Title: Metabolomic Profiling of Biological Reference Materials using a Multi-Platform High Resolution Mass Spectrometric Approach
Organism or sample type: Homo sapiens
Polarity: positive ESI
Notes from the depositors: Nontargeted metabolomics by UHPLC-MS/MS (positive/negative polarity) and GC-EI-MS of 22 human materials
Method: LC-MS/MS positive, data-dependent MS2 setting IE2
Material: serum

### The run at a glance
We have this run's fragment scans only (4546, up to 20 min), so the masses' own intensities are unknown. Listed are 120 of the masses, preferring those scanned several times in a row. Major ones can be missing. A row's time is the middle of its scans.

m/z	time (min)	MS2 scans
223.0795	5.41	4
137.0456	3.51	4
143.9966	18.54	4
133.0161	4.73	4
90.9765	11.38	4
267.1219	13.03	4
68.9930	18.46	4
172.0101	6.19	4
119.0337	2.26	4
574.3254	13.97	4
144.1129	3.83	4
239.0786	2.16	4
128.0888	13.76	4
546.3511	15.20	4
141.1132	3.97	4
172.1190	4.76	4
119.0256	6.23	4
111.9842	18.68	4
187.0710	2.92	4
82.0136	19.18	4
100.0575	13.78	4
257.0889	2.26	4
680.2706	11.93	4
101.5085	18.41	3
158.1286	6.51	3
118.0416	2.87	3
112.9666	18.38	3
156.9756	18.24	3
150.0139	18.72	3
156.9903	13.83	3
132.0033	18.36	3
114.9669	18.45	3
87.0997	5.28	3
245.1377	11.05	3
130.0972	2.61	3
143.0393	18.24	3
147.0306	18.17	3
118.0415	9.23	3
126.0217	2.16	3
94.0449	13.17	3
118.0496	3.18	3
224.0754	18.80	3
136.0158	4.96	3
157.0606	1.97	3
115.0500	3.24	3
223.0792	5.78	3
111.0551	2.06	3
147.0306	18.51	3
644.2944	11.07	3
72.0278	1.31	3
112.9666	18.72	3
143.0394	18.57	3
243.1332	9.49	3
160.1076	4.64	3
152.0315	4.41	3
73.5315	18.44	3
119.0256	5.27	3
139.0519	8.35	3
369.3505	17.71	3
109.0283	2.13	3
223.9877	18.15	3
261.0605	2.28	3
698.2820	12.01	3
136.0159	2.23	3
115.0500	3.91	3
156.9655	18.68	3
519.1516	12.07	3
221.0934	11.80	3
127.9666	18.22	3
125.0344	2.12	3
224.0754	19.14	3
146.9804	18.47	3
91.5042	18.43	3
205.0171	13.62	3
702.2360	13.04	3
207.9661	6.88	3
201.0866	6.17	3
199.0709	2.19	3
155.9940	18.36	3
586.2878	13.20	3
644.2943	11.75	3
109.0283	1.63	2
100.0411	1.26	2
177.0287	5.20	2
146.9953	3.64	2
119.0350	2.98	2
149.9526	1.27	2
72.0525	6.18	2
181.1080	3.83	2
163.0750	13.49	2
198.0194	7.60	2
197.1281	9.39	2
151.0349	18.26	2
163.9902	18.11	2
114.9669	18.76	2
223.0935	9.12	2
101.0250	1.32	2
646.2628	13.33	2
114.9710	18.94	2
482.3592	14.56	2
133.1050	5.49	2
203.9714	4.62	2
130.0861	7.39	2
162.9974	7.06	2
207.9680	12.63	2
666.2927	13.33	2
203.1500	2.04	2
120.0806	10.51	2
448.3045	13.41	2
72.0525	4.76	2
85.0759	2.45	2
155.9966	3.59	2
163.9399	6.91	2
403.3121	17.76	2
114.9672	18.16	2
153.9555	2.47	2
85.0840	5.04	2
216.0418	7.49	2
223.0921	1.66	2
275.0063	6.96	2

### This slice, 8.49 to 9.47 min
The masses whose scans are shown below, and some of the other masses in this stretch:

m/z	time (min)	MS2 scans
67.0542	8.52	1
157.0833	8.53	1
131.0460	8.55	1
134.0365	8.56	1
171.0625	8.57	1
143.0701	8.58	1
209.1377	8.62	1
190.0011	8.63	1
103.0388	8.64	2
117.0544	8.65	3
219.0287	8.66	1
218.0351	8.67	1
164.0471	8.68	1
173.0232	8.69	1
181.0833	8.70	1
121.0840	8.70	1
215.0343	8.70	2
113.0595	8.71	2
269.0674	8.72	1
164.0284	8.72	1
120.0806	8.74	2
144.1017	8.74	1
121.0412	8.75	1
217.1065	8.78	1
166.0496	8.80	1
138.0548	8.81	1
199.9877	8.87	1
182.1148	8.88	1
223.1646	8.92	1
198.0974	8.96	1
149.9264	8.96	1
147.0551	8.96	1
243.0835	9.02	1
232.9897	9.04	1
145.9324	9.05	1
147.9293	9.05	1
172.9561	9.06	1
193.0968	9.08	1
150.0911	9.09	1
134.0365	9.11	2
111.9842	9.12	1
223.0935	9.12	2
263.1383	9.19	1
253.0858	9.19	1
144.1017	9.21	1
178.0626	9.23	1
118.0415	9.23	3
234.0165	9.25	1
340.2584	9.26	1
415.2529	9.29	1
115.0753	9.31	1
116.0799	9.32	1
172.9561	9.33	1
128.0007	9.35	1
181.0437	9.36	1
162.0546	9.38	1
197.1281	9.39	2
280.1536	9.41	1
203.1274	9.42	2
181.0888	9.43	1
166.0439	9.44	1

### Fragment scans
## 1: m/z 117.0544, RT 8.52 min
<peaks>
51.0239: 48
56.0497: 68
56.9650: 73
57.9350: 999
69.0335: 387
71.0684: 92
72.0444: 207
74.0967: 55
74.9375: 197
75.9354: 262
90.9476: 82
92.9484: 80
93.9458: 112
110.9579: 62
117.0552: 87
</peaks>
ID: Likely formula C5H8O3 ([M+H]+, ion C5H9O3+).

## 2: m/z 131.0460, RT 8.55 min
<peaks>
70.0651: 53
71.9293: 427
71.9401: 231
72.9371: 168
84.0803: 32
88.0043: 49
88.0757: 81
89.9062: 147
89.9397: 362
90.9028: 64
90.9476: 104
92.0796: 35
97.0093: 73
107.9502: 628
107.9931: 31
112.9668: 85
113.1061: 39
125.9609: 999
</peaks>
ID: Likely inorganic or metal-containing ion.

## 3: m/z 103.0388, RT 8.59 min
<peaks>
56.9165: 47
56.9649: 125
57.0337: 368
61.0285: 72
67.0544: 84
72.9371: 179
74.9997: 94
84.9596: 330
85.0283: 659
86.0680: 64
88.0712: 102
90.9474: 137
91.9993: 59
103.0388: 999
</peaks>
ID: Likely formula C4H6O3 ([M+H]+, ion C4H7O3+).
Candidates for C4H6O3 [M+H]+, with the chance of each:
  Acetoacetic acid, CC(=O)CC(=O)O: 0.09
  O=C1CC(O)CO1: 0.06
  3,4-dihydroxybut-3-en-2-one, CC(=O)C(O)=CO: 0.05
  other: 0.80
Peaks:
  103.0388 C4H7O3+ precursor
  85.0283 C4H5O2+ loss of H2O
  61.0285 C2H5O2+ loss of C2H2O
  57.0337 C3H5O+ loss of CH2O2

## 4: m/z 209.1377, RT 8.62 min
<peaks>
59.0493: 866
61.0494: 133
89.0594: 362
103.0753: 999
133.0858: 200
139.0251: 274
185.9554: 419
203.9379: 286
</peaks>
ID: [M+H]+ of C9H20O5, probably COCCOCCOCCOCCO.
Candidates for C9H20O5 [M+H]+, with the chance of each:
  COCCOCCOCCOCCO: 0.80
  other: 0.20
Peaks:
  133.0858 C6H13O3+ loss of C3H8O2
  103.0753 C5H11O2+ from *CCOCCOC
  89.0594 C4H9O2+
  59.0493 C3H7O+

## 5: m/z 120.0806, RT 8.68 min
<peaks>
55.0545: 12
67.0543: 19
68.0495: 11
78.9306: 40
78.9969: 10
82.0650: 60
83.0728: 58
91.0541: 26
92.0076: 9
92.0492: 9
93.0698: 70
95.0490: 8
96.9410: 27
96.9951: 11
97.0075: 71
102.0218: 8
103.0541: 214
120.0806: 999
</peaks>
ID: Ion formula C8H10N+; adduct and structure open.
Peaks:
  120.0806 C8H10N+ precursor
  103.0541 C8H7+ loss of NH3
  93.0698 C7H9+ loss of HCN
  92.0492 C6H6N+ loss of C2H4
  91.0541 C7H7+ loss of CH3N
  82.0650 C5H8N+ loss of C3H2
  68.0495 C4H6N+ loss of C4H4
  67.0543 C5H7+ loss of C3H3N
  55.0545 C4H7+ loss of C4H3N

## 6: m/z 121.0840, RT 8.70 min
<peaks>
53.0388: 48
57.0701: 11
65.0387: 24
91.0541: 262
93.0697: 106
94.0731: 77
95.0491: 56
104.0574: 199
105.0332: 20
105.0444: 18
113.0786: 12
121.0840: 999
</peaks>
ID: Ion formula probably C8H10N+. What was isolated is the M+1 isotope of that ion.

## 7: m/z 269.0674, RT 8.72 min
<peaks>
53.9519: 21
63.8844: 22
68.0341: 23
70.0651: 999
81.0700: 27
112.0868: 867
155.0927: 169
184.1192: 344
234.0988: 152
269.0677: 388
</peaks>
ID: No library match. No confident formula. Low-mass fragments fit 70.0651 C4H8N+.

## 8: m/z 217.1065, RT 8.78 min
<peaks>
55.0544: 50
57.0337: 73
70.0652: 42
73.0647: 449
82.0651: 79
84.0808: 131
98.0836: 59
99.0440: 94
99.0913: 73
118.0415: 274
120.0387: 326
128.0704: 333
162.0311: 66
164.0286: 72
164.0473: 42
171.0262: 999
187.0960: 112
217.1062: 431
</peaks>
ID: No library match. No confident formula. Neutral losses: CH2O to 187.0960. Low-mass fragments fit 99.0913 C5H11N2+, 99.0440 C5H7O2+, 84.0808 C5H10N+, 82.0651 C5H8N+, 73.0647 C4H9O+, 57.0337 C3H5O+.

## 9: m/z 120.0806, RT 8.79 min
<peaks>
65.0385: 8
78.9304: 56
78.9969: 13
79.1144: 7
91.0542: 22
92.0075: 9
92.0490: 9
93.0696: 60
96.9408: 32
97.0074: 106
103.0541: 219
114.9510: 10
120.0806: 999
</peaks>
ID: Ion formula C8H10N+; adduct and structure open.
Peaks:
  120.0806 C8H10N+ precursor
  103.0541 C8H7+ loss of NH3
  93.0696 C7H9+ loss of HCN
  92.0490 C6H6N+ loss of C2H4
  91.0542 C7H7+ loss of CH3N

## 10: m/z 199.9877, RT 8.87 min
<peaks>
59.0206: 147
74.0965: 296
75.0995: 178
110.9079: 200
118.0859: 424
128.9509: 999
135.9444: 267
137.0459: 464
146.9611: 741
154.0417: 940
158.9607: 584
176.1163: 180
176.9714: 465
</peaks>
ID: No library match. No confident formula.

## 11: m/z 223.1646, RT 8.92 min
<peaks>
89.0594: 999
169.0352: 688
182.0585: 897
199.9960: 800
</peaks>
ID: Likely formula C9H22N2O4 ([M+H]+, ion C9H23N2O4+).

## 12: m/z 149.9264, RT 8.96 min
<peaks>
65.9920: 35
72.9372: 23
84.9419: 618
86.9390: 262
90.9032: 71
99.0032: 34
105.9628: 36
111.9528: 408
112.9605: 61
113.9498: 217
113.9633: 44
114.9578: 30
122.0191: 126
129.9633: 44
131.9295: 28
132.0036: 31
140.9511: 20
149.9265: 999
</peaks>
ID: Likely inorganic or metal-containing ion.

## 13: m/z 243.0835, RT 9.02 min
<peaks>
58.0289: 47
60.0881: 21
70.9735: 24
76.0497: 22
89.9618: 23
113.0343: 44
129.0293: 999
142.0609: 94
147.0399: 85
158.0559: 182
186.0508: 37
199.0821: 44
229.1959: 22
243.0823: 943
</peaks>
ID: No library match. Ranked ion formulas (unconfirmed): C7H11N6O4+ 0.12. Low-mass fragments fit 142.0609 C5H8N3O2+.

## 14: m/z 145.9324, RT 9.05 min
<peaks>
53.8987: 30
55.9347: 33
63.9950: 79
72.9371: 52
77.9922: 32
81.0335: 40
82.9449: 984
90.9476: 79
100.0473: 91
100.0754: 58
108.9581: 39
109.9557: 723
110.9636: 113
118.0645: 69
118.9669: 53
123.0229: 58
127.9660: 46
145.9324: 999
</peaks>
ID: Likely formula C2H2Cl3N ([M+H]+, ion C2H3Cl3N+).
Candidates for C2H2Cl3N [M+H]+, with the chance of each:
  2,2-dichloroethanimidoyl chloride, N=C(Cl)C(Cl)Cl: 0.49
  N-(dichloromethyl)methanimidoyl chloride, ClC=NC(Cl)Cl: 0.10
  2,2,2-trichloroethanimine, N=CC(Cl)(Cl)Cl: 0.05
  other: 0.36
Peaks:
  145.9324 C2H3Cl3N+ precursor
  109.9557 C2H2Cl2N+ loss of HCl
  82.9449 CHCl2+ loss of CH2ClN
  63.9950 CH3ClN+ loss of CCl2

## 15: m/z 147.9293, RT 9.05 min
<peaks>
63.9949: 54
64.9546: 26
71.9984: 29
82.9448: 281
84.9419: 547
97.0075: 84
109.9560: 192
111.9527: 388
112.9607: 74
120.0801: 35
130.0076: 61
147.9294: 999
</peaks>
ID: Ion formula probably C2H3Cl3N+. What was isolated is the M+2 isotope of that ion.

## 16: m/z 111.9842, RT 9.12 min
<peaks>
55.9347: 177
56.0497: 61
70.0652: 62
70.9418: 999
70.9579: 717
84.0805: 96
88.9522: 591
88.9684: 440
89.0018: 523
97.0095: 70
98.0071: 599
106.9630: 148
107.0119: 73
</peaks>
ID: Likely inorganic or metal-containing ion.

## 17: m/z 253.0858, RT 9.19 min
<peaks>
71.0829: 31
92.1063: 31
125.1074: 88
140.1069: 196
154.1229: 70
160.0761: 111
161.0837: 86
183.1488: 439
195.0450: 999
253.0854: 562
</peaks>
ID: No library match. No confident formula. Low-mass fragments fit 125.1074 C7H13N2+.

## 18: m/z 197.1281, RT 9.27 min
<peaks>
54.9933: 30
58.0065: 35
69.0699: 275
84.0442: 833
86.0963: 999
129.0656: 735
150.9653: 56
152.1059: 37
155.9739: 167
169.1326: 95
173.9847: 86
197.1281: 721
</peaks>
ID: Ion formula C10H17N2O2+; adduct and structure open. May be an in-source fragment.
Peaks:
  197.1281 C10H17N2O2+ precursor
  169.1326 C9H17N2O+ loss of CO
  129.0656 C5H9N2O2+ loss of C5H8
  86.0963 C5H12N+
  84.0442 C4H6NO+
  69.0699 C5H9+

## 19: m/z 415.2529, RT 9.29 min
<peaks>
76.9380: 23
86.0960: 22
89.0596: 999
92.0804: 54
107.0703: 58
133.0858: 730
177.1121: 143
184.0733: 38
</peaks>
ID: [M+H]+ of C18H38O10: Nonaethylene glycol, OCCOCCOCCOCCOCCOCCOCCOCCOCCO.
Candidates for C18H38O10 [M+H]+, with the chance of each:
  Nonaethylene glycol, OCCOCCOCCOCCOCCOCCOCCOCCOCCO: 0.92
  other: 0.08
Peaks:
  177.1121 C8H17O4+ from *CCOCCOCCOCCO
  133.0858 C6H13O3+ from *CCOCCOCCO
  107.0703 C4H11O3+ from *OCCOCCO
  89.0596 C4H9O2+ from *CCOCCO

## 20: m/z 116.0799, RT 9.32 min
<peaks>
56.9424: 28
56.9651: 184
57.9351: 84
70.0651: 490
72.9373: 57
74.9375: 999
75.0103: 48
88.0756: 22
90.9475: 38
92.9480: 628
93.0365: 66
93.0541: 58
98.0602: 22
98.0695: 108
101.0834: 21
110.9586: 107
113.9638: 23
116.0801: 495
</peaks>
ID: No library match. No confident formula. Neutral losses: H2O to 98.0695. Low-mass fragments fit 70.0651 C4H8N+.

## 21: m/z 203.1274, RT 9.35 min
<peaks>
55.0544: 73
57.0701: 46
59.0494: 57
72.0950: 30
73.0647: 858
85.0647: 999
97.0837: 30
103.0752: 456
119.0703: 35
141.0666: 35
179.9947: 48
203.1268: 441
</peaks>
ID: Ion formula C10H19O4+; adduct and structure open.
Candidates for C10H18O4 [M+H]+, with the chance of each:
  1,4-Butanediol diglycidyl ether, C(CCOCC1CO1)COCC1CO1: 0.18
  other: 0.82
Peaks:
  203.1268 C10H19O4+ precursor
  103.0752 C5H11O2+
  85.0647 C5H9O+
  73.0647 C4H9O+
  59.0494 C3H7O+
  57.0701 C4H9+
  55.0544 C4H7+

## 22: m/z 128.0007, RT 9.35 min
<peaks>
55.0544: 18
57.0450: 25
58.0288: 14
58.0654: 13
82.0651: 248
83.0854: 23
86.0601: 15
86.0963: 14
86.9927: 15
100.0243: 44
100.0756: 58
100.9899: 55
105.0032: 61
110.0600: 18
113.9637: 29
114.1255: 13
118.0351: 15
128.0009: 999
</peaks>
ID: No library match. No confident formula. Neutral losses: HCN to 100.9899.

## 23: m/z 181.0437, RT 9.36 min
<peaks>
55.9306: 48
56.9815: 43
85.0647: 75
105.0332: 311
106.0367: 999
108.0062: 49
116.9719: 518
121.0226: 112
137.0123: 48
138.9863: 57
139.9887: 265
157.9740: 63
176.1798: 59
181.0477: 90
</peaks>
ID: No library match. No confident formula. Neutral losses: C2H4O2 to 121.0226.

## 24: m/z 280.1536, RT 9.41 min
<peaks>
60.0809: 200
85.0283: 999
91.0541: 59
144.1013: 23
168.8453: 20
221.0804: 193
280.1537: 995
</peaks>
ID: Level 2: Phenylacetyl-carnitine | C15H22NO4 | [M]+ | c1ccccc1CC(=O)OC(CC(=O)O)C[N+](C)(C)C.
Peaks:
  280.1537 C15H22NO4+ precursor
  221.0804 C12H13O4+ from *CC(CC(=O)O)OC(=O)Cc1ccccc1
  144.1013 C7H14NO2+
  91.0541 C7H7+ benzyl/tropylium
  85.0283 C4H5O2+ acylcarnitine marker
  60.0809 C3H10N+ protonated trimethylamine

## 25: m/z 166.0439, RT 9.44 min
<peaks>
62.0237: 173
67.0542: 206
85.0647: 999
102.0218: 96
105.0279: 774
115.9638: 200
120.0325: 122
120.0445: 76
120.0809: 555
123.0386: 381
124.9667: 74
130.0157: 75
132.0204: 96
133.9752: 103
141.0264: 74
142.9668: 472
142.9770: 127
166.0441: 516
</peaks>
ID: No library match. No confident formula. Neutral losses: HNCO to 123.0386.

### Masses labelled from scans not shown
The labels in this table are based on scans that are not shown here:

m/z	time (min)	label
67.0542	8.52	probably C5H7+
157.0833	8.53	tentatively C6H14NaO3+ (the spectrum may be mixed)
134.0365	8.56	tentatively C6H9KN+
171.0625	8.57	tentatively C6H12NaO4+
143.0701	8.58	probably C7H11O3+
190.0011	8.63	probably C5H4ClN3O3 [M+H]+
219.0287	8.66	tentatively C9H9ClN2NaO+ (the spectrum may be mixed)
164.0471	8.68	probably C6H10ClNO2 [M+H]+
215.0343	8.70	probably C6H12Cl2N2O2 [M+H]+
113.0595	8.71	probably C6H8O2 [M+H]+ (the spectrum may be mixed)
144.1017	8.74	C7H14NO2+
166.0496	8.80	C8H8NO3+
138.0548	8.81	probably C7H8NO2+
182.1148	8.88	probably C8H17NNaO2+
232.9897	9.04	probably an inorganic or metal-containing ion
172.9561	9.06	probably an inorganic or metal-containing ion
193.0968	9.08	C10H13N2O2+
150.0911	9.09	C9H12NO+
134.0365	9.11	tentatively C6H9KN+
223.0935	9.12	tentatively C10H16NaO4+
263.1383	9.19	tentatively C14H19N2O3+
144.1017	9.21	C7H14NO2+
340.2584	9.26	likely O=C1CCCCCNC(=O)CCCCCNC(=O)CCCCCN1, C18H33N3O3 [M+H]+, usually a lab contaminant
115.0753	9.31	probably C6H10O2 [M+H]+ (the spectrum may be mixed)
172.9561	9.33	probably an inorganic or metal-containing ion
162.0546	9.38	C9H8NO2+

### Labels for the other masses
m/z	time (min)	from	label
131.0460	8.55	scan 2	probably an inorganic or metal-containing ion
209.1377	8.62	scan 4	likely COCCOCCOCCOCCO, C9H20O5 [M+H]+, usually a lab contaminant
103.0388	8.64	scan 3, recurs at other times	probably C4H6O3 [M+H]+ (perhaps background, or a peak's tail)
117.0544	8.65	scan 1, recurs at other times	probably C5H8O3 [M+H]+ (perhaps background, or a peak's tail)
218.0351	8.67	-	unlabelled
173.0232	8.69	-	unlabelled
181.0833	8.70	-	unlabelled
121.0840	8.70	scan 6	perhaps an isotope peak of C8H10N+
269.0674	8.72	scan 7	unlabelled
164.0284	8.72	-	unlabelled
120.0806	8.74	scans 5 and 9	C8H10N+
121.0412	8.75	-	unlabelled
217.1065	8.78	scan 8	unlabelled
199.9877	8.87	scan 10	unlabelled
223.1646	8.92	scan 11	probably C9H22N2O4 [M+H]+
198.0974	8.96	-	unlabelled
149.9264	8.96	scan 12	probably an inorganic or metal-containing ion
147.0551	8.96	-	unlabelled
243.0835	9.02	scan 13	unlabelled
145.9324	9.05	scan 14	probably C2H2Cl3N [M+H]+
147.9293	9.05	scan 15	perhaps an isotope peak of C2H3Cl3N+
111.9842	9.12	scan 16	probably an inorganic or metal-containing ion
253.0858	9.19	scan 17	unlabelled
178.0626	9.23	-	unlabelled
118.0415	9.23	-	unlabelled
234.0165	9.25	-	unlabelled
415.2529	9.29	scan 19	Nonaethylene glycol, C18H38O10 [M+H]+, usually a lab contaminant
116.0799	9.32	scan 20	unlabelled
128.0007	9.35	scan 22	unlabelled
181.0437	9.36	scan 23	unlabelled
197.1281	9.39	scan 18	C10H17N2O2+
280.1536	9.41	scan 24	putatively Phenylacetyl-carnitine, C15H22NO4 [M]+
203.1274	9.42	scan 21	C10H19O4+
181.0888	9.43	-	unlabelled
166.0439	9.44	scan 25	unlabelled